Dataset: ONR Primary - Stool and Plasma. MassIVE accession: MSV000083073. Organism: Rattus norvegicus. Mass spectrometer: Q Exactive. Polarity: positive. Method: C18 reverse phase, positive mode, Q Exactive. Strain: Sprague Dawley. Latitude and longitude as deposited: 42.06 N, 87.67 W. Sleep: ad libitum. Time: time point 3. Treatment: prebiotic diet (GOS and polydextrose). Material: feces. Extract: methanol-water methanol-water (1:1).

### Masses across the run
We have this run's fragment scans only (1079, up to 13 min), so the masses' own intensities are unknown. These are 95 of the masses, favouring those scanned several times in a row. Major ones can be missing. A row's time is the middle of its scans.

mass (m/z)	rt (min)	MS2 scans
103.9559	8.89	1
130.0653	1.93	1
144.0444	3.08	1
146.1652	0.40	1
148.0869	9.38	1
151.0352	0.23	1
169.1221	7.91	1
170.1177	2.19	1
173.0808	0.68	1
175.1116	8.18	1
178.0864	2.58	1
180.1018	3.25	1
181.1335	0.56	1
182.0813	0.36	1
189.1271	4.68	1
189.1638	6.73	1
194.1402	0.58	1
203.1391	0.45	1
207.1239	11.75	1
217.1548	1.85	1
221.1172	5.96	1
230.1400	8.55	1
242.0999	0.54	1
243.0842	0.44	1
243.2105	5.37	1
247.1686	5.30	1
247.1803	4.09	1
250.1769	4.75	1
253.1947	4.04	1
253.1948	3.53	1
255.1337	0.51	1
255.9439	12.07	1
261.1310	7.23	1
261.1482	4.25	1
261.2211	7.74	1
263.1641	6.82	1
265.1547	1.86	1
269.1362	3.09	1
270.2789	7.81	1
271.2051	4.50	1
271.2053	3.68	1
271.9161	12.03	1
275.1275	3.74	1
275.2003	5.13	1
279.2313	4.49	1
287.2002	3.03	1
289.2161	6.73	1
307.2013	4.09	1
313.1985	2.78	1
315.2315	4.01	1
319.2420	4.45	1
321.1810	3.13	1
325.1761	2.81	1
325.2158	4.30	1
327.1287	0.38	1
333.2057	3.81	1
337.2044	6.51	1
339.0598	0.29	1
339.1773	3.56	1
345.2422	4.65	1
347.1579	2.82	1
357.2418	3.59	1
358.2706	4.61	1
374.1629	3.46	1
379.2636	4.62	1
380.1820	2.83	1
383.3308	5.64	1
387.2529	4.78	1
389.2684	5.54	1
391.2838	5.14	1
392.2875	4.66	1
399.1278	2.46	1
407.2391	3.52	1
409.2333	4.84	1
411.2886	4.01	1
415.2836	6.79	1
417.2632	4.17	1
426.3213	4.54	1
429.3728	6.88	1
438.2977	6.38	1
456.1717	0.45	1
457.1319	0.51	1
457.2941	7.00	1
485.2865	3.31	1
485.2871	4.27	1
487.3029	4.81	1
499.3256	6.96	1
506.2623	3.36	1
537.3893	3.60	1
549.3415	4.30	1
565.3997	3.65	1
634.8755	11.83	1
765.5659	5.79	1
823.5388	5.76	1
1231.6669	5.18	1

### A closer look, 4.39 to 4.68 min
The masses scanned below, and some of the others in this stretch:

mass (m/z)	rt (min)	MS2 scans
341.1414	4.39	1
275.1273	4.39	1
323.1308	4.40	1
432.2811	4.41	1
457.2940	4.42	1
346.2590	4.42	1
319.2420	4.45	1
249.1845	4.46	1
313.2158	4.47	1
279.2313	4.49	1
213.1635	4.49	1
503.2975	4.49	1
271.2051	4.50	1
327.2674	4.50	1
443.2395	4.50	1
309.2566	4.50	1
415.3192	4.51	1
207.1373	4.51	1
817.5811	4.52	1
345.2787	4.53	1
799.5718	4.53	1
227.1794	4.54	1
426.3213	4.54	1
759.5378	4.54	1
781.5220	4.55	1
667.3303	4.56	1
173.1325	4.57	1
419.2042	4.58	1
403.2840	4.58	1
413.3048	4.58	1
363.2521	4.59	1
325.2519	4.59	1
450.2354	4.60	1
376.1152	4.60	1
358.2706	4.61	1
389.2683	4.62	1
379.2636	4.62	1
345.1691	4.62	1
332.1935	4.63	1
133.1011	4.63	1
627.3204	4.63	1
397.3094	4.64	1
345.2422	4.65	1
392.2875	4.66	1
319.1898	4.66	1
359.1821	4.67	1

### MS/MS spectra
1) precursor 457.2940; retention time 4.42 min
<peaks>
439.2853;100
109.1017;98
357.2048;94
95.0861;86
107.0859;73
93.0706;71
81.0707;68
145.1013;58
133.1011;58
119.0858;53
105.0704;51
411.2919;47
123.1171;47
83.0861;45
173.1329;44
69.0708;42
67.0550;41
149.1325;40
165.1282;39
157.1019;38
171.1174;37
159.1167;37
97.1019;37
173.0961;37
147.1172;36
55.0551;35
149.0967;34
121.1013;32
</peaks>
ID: Composition C28H41O5+; not identified further. (p = 0.94).
Peak formulas, by exact mass: 55.0551 C4H7+; 67.0550 C5H7+; 69.0708 C5H9+; 81.0707 C6H9+; 83.0861 C6H11+; 93.0706 C7H9+; 95.0861 C7H11+; 97.1019 C7H13+; 105.0704 C8H9+; 107.0859 C8H11+; 109.1017 C8H13+; 119.0858 C9H11+; 121.1013 C9H13+; 123.1171 C9H15+; 133.1011 C10H13+; 145.1013 C11H13+; 147.1172 C11H15+; 149.0967 C10H13O+; 149.1325 C11H17+; 157.1019 C12H13+; 159.1167 C12H15+; 165.1282 C11H17O+; 171.1174 C13H15+; 173.0961 C12H13O+; 173.1329 C13H17+; 439.2853 C28H39O4+ (H2O lost)

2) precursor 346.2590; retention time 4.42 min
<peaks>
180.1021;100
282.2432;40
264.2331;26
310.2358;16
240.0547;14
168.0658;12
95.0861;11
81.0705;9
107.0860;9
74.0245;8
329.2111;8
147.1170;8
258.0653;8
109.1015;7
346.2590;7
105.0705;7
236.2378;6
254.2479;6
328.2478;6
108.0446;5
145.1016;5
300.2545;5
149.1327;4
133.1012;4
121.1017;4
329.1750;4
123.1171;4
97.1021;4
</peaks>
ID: C18H36NO5+; most likely C18H35NO5 as [M+H]+. No structure assigned. (p = 0.97).
Peak formulas, by exact mass: 74.0245 C2H4NO2+; 81.0705 C6H9+; 95.0861 C7H11+; 105.0705 C8H9+; 107.0860 C8H11+; 108.0446 C6H6NO+; 109.1015 C8H13+; 121.1017 C9H13+; 133.1012 C10H13+; 145.1016 C11H13+; 147.1170 C11H15+; 149.1327 C11H17+; 168.0658 C8H10NO3+; 180.1021 C10H14NO2+; 236.2378 C16H30N+; 254.2479 C16H32NO+ (C2H4O4 lost); 264.2331 C17H30NO+; 282.2432 C17H32NO2+ (CH2O2 + H2O lost); 300.2545 C17H34NO3+ (CH2O2 lost); 328.2478 C18H34NO4+ (H2O lost); 346.2590 C18H36NO5+ precursor
Chance of each structure for C18H35NO5 [M+H]+: NC(C(=O)O)C(O)CCCCCCCCCCCCCCC(=O)O (in silico) 0.12; NC(C(=O)O)C(O)CCCCCCCC(=O)CCCCCCCO (in silico) 0.08; not listed 0.80

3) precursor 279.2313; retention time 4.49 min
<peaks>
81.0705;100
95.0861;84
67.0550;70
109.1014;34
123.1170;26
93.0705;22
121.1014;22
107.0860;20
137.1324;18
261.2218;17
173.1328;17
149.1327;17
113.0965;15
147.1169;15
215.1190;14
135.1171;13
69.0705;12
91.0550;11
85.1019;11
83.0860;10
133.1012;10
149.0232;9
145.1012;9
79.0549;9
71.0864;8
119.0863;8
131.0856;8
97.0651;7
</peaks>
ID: C18H32O3, seen as [M+H-H2O]+: FA 18:2;O. Belongs to fatty acid.
Peak formulas, by exact mass: 67.0550 C5H7+; 69.0705 C5H9+; 71.0864 C5H11+; 79.0549 C6H7+; 81.0705 C6H9+; 83.0860 C6H11+; 85.1019 C6H13+; 91.0550 C7H7+; 93.0705 C7H9+; 95.0861 C7H11+; 97.0651 C6H9O+; 107.0860 C8H11+; 109.1014 C8H13+; 113.0965 C7H13O+; 119.0863 C9H11+; 121.1014 C9H13+; 123.1170 C9H15+; 131.0856 C10H11+; 133.1012 C10H13+; 135.1171 C10H15+; 137.1324 C10H17+; 145.1012 C11H13+; 147.1169 C11H15+; 149.1327 C11H17+; 261.2218 C18H29O+ (H2O lost)

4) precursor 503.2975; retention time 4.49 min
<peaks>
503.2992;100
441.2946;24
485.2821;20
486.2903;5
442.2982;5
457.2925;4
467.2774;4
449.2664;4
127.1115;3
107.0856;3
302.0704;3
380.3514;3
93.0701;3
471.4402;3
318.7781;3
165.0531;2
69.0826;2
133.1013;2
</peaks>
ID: C27H44NaO7+; most likely C27H44O7 as [M+Na]+. No structure assigned.

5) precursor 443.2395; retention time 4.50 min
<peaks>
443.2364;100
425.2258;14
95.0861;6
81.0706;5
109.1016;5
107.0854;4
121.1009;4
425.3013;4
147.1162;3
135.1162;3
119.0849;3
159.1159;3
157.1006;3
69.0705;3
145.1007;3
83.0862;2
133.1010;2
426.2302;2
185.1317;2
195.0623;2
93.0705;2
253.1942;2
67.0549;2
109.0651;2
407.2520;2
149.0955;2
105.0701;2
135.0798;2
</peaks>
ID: By mass alone: 133.1010 C10H13+, 121.1009 C9H13+, 109.1016 C8H13+, 109.0651 C7H9O+, 107.0854 C8H11+, 105.0701 C8H9+, 95.0861 C7H11+, 93.0705 C7H9+, 83.0862 C6H11+, 81.0706 C6H9+, 69.0705 C5H9+, 67.0549 C5H7+. Formula: undetermined. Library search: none.

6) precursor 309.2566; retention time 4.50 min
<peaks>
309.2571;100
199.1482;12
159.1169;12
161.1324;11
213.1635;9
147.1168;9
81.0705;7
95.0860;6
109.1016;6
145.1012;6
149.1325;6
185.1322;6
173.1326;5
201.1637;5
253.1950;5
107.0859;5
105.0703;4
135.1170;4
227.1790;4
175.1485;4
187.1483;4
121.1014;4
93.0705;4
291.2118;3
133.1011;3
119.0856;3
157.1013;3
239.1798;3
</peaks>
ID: Precursor loses C4H8 to 253.1950. By mass alone: 173.1326 C13H17+, 161.1324 C12H17+, 159.1169 C12H15+, 157.1013 C12H13+, 149.1325 C11H17+, 147.1168 C11H15+, 145.1012 C11H13+, 135.1170 C10H15+, 133.1011 C10H13+, 121.1014 C9H13+, 119.0856 C9H11+, 109.1016 C8H13+, 107.0859 C8H11+, 105.0703 C8H9+, 95.0860 C7H11+, 93.0705 C7H9+, 81.0705 C6H9+. Formula candidates: C23H33+ 0.46. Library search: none.

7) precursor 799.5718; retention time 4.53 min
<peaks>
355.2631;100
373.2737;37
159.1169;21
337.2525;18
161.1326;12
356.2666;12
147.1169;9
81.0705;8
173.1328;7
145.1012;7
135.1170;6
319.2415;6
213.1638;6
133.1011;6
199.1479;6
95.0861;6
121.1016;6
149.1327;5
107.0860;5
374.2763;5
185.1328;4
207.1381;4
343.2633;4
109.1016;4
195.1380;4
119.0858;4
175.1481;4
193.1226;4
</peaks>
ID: Ion formula probably C48H79O9+. This ion alone may not settle the call. (p = 0.88).
Peak formulas, by exact mass: 81.0705 C6H9+; 95.0861 C7H11+; 107.0860 C8H11+; 109.1016 C8H13+; 119.0858 C9H11+; 121.1016 C9H13+; 133.1011 C10H13+; 135.1170 C10H15+; 145.1012 C11H13+; 147.1169 C11H15+; 149.1327 C11H17+; 159.1169 C12H15+; 161.1326 C12H17+; 173.1328 C13H17+; 185.1328 C14H17+; 195.1380 C12H19O2+; 199.1479 C15H19+; 207.1381 C13H19O2+; 213.1638 C16H21+; 319.2415 C24H31+; 337.2525 C24H33O+; 343.2633 C23H35O2+; 355.2631 C24H35O2+; 373.2737 C24H37O3+

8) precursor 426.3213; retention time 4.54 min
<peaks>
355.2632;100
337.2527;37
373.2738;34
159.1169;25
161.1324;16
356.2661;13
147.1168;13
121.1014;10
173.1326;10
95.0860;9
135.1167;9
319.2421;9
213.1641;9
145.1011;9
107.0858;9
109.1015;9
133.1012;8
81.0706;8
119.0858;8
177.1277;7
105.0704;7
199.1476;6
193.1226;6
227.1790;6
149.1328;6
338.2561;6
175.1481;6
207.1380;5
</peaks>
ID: Likely Muricholic acid, CC(CCC(=O)O)C1CCC2C3C(O)C(O)C4CC(O)CCC4(C)C3CCC12C (C24H40O5, [M+NH4]+). (p = 0.73). Class: Steroids and steroid derivatives.
Peak formulas, by exact mass: 81.0706 C6H9+; 95.0860 C7H11+; 105.0704 C8H9+; 107.0858 C8H11+; 109.1015 C8H13+; 119.0858 C9H11+; 121.1014 C9H13+; 133.1012 C10H13+; 135.1167 C10H15+; 145.1011 C11H13+; 147.1168 C11H15+; 149.1328 C11H17+; 159.1169 C12H15+; 161.1324 C12H17+; 173.1326 C13H17+; 175.1481 C13H19+; 177.1277 C12H17O+; 193.1226 C12H17O2+; 199.1476 C15H19+; 207.1380 C13H19O2+; 213.1641 C16H21+; 227.1790 C17H23+; 337.2527 C24H33O+; 355.2632 C24H35O2+; 373.2738 C24H37O3+ (2 H2O + NH3 lost)
Chance of each structure for C24H40O5 [M+NH4]+: Muricholic acid, CC(CCC(=O)O)C1CCC2C3C(O)C(O)C4CC(O)CCC4(C)C3CCC12C 0.73; CC(CCC(=O)O)C1CCC2C3C(O)CC4CC(O)CCC4(C)C3C(O)CC12C 0.05; not listed 0.22

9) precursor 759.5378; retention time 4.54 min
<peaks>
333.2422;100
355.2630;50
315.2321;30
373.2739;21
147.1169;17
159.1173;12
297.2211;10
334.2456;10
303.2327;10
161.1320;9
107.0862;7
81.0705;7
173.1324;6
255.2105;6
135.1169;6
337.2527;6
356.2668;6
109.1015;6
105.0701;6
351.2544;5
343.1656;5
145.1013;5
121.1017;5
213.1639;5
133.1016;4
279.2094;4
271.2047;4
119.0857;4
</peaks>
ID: By mass alone: 173.1324 C13H17+, 159.1173 C12H15+, 147.1169 C11H15+, 135.1169 C10H15+, 109.1015 C8H13+, 107.0862 C8H11+, 105.0701 C8H9+, 81.0705 C6H9+. Formula candidates: C45H75O9+ 0.14. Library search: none.

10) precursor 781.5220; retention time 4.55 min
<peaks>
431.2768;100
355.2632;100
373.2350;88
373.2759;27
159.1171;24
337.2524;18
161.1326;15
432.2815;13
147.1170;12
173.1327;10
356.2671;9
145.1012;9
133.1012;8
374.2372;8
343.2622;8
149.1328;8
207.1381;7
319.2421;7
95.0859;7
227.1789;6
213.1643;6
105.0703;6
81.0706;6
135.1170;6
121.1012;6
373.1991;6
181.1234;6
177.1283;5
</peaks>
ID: By mass alone: 173.1327 C13H17+, 161.1326 C12H17+, 159.1171 C12H15+, 149.1328 C11H17+, 147.1170 C11H15+, 145.1012 C11H13+, 135.1170 C10H15+, 133.1012 C10H13+, 121.1012 C9H13+, 105.0703 C8H9+, 95.0859 C7H11+, 81.0706 C6H9+. Formula: undetermined. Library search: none.

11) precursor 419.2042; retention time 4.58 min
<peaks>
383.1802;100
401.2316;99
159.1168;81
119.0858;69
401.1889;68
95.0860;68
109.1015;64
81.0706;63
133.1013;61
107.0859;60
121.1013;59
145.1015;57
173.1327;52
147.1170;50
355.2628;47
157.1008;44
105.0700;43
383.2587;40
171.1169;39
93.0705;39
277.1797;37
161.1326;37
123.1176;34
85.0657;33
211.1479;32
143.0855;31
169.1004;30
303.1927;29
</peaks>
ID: C21H32NaO7+; most likely C21H32O7 as [M+Na]+. No structure assigned. (p = 0.87).
Peak formulas, by exact mass: 81.0706 C6H9+; 85.0657 C5H9O+; 93.0705 C7H9+; 95.0860 C7H11+; 105.0700 C8H9+; 107.0859 C8H11+; 109.1015 C8H13+; 119.0858 C9H11+; 121.1013 C9H13+; 123.1176 C9H15+; 133.1013 C10H13+; 143.0855 C11H11+; 145.1015 C11H13+; 147.1170 C11H15+; 157.1008 C12H13+; 159.1168 C12H15+; 161.1326 C12H17+; 171.1169 C13H15+; 173.1327 C13H17+; 211.1479 C16H19+; 277.1797 C17H25O3+; 303.1927 C17H28NaO3+

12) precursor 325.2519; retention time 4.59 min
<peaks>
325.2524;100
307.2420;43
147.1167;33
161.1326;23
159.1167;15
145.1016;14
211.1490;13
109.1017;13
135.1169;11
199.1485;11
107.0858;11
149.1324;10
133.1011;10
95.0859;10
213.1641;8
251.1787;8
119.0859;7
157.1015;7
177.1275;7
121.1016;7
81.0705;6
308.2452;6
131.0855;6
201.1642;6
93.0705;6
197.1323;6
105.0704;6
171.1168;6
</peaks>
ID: Level 3: related to the [M+H-2H2O]+ ion of Lithocholic acid, CC(CCC(=O)O)C1CCC2C3CCC4CC(O)CCC4(C)C3CCC12C, with -CH4 (-16.0313 Da). That gives C23H33O+. Treat the relationship as a lead only.
Peak formulas, by exact mass: 81.0705 C6H9+; 93.0705 C7H9+; 95.0859 C7H11+; 105.0704 C8H9+; 107.0858 C8H11+; 109.1017 C8H13+; 119.0859 C9H11+; 121.1016 C9H13+; 131.0855 C10H11+; 133.1011 C10H13+; 135.1169 C10H15+; 145.1016 C11H13+; 147.1167 C11H15+; 149.1324 C11H17+; 157.1015 C12H13+; 159.1167 C12H15+; 161.1326 C12H17+; 171.1168 C13H15+; 177.1275 C12H17O+; 197.1323 C15H17+; 199.1485 C15H19+; 201.1642 C15H21+; 211.1490 C16H19+; 213.1641 C16H21+; 307.2420 C23H31+ (H2O lost); 325.2524 C23H33O+ precursor

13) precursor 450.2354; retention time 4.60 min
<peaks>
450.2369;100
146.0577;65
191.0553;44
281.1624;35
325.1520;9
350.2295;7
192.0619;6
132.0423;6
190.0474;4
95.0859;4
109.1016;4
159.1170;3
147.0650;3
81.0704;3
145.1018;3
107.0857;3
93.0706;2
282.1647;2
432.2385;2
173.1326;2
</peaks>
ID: By mass alone: 109.1016 C8H13+, 95.0859 C7H11+. Formula: undetermined. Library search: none.

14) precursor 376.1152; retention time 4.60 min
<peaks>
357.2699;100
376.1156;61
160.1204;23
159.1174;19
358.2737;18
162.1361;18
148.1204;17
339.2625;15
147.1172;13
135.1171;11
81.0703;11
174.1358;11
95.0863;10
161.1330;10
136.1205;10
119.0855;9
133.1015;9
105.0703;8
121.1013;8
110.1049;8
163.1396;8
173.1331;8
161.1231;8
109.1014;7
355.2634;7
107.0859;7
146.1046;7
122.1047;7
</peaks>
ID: Composition C20H19NNaO5+; not identified further. This ion alone may not settle the call. Some main peaks are unassigned, so the spectrum may be mixed.

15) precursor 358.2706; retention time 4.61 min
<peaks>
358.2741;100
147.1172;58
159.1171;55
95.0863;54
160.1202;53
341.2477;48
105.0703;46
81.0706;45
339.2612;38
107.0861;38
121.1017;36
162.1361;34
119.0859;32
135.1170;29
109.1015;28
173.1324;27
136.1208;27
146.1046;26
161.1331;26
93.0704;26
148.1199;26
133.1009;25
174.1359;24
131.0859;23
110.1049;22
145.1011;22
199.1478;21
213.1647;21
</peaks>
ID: Formula candidates: C18H36N3O4+ 0.74. Top candidate: [M+H]+ of C18H35N3O4. Under C18H36N3O4+: peaks explained: 213.1647 C16H21+, 199.1478 C15H19+, 173.1324 C13H17+, 161.1331 C12H17+, 159.1171 C12H15+, 147.1172 C11H15+, 145.1011 C11H13+, 135.1170 C10H15+, 133.1009 C10H13+, 131.0859 C10H11+, 121.1017 C9H13+, 119.0859 C9H11+, 109.1015 C8H13+, 107.0861 C8H11+, 105.0703 C8H9+, 95.0863 C7H11+, 93.0704 C7H9+, 81.0706 C6H9+. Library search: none.

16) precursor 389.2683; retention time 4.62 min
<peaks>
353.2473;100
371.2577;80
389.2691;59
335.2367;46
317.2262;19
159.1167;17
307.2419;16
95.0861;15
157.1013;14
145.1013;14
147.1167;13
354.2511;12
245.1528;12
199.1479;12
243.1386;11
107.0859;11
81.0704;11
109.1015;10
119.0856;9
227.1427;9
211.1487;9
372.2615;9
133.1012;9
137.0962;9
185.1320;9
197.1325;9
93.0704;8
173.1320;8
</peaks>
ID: Composition C24H37O4+; not identified further. (p = 0.98). Class: Steroids and steroid derivatives. This scan alone may not settle the call.
Peak formulas, by exact mass: 81.0704 C6H9+; 93.0704 C7H9+; 95.0861 C7H11+; 107.0859 C8H11+; 109.1015 C8H13+; 119.0856 C9H11+; 133.1012 C10H13+; 137.0962 C9H13O+; 145.1013 C11H13+; 147.1167 C11H15+; 157.1013 C12H13+; 159.1167 C12H15+; 173.1320 C13H17+; 185.1320 C14H17+; 197.1325 C15H17+; 199.1479 C15H19+; 211.1487 C16H19+; 227.1427 C16H19O+; 243.1386 C16H19O2+; 307.2419 C23H31+; 317.2262 C24H29+; 335.2367 C24H31O+ (3 H2O lost); 353.2473 C24H33O2+ (2 H2O lost); 371.2577 C24H35O3+ (H2O lost); 389.2691 C24H37O4+ precursor

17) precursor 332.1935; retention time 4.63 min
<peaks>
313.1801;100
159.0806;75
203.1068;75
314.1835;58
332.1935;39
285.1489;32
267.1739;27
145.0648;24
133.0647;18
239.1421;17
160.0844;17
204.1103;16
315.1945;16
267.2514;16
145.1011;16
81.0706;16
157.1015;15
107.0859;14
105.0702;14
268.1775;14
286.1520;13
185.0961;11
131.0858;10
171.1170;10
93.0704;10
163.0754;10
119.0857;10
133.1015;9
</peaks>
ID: Tentatively 15-Hydroxy-7-oxodehydroabietic acid, CC(C)(O)c1ccc2c(c1)C(=O)CC1C(C)(C(=O)O)CCCC21C or a related isomer (C20H26O4, [M+H]+). (p = 0.67) Class: Prenol lipids. What was isolated is the M+1 isotope of that ion.

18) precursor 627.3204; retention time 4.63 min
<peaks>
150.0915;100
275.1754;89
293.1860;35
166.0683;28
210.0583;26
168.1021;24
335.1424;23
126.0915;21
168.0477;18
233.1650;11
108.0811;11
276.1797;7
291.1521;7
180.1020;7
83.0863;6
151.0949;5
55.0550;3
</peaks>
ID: Ion formula probably C33H47N4O6S+. (p = 0.81).
Peak formulas, by exact mass: 83.0863 C6H11+; 108.0811 C7H10N+; 126.0915 C7H12NO+; 150.0915 C9H12NO+; 166.0683 C9H12NS+; 168.0477 C8H10NOS+; 168.1021 C9H14NO2+; 180.1020 C10H14NO2+; 210.0583 C10H12NO2S+; 233.1650 C14H21N2O+; 275.1754 C16H23N2O2+; 293.1860 C16H25N2O3+

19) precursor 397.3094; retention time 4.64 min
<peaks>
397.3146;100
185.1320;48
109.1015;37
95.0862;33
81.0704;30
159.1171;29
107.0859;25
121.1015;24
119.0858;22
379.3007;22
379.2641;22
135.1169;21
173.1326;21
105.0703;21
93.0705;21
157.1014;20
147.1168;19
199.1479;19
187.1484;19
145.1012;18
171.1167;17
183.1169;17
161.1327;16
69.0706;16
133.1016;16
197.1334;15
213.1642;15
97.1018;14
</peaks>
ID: Precursor loses H2O to 379.3007. By mass alone: 173.1326 C13H17+, 171.1167 C13H15+, 161.1327 C12H17+, 159.1171 C12H15+, 157.1014 C12H13+, 147.1168 C11H15+, 145.1012 C11H13+, 135.1169 C10H15+, 133.1016 C10H13+, 121.1015 C9H13+, 119.0858 C9H11+, 109.1015 C8H13+, 107.0859 C8H11+, 105.0703 C8H9+, 97.1018 C7H13+, 95.0862 C7H11+, 93.0705 C7H9+, 81.0704 C6H9+, 69.0706 C5H9+. Formula: undetermined. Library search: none.

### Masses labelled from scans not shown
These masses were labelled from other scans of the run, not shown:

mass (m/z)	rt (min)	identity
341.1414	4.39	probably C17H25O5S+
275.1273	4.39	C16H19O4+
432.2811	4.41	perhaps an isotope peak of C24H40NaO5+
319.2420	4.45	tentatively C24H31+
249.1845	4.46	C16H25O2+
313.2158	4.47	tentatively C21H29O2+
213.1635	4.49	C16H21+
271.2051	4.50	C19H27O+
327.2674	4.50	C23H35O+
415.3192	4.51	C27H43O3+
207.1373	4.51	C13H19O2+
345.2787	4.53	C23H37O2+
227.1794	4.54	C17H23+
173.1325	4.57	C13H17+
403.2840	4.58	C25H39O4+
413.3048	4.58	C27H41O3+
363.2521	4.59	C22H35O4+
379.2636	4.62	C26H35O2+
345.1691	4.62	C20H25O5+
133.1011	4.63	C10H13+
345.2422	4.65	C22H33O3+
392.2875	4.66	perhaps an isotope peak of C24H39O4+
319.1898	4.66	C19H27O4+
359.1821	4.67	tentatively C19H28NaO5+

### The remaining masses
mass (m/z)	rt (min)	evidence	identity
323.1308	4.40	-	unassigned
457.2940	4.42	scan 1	C28H41O5+
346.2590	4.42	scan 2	probably C18H35NO5 [M+H]+
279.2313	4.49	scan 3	putatively FA 18:2;O, C18H32O3 [M+H-H2O]+
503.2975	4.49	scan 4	probably C27H44O7 [M+Na]+
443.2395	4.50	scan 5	unassigned
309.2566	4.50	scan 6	unassigned
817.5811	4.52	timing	probably [2M+H]+ of the molecule that gives 426.3213 (likely Muricholic acid)
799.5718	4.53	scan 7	tentatively C48H79O9+
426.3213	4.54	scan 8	likely Muricholic acid, C24H40O5 [M+NH4]+
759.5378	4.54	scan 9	unassigned
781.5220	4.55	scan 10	unassigned
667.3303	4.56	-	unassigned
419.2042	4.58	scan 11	probably C21H32O7 [M+Na]+
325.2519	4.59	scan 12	C23H33O+
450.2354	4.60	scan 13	unassigned
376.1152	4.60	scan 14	probably C20H19NNaO5+ (the spectrum may be mixed)
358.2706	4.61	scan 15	unassigned
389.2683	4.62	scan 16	probably C24H37O4+
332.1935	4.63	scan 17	perhaps an isotope peak of C20H27O4+
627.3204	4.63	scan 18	tentatively C33H47N4O6S+
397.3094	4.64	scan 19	unassigned

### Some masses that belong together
- At 4.54 min, 2 masses probably come from one molecule, likely Muricholic acid (C24H40O5): 426.3213 [M+NH4]+ and 817.5811 [2M+H]+.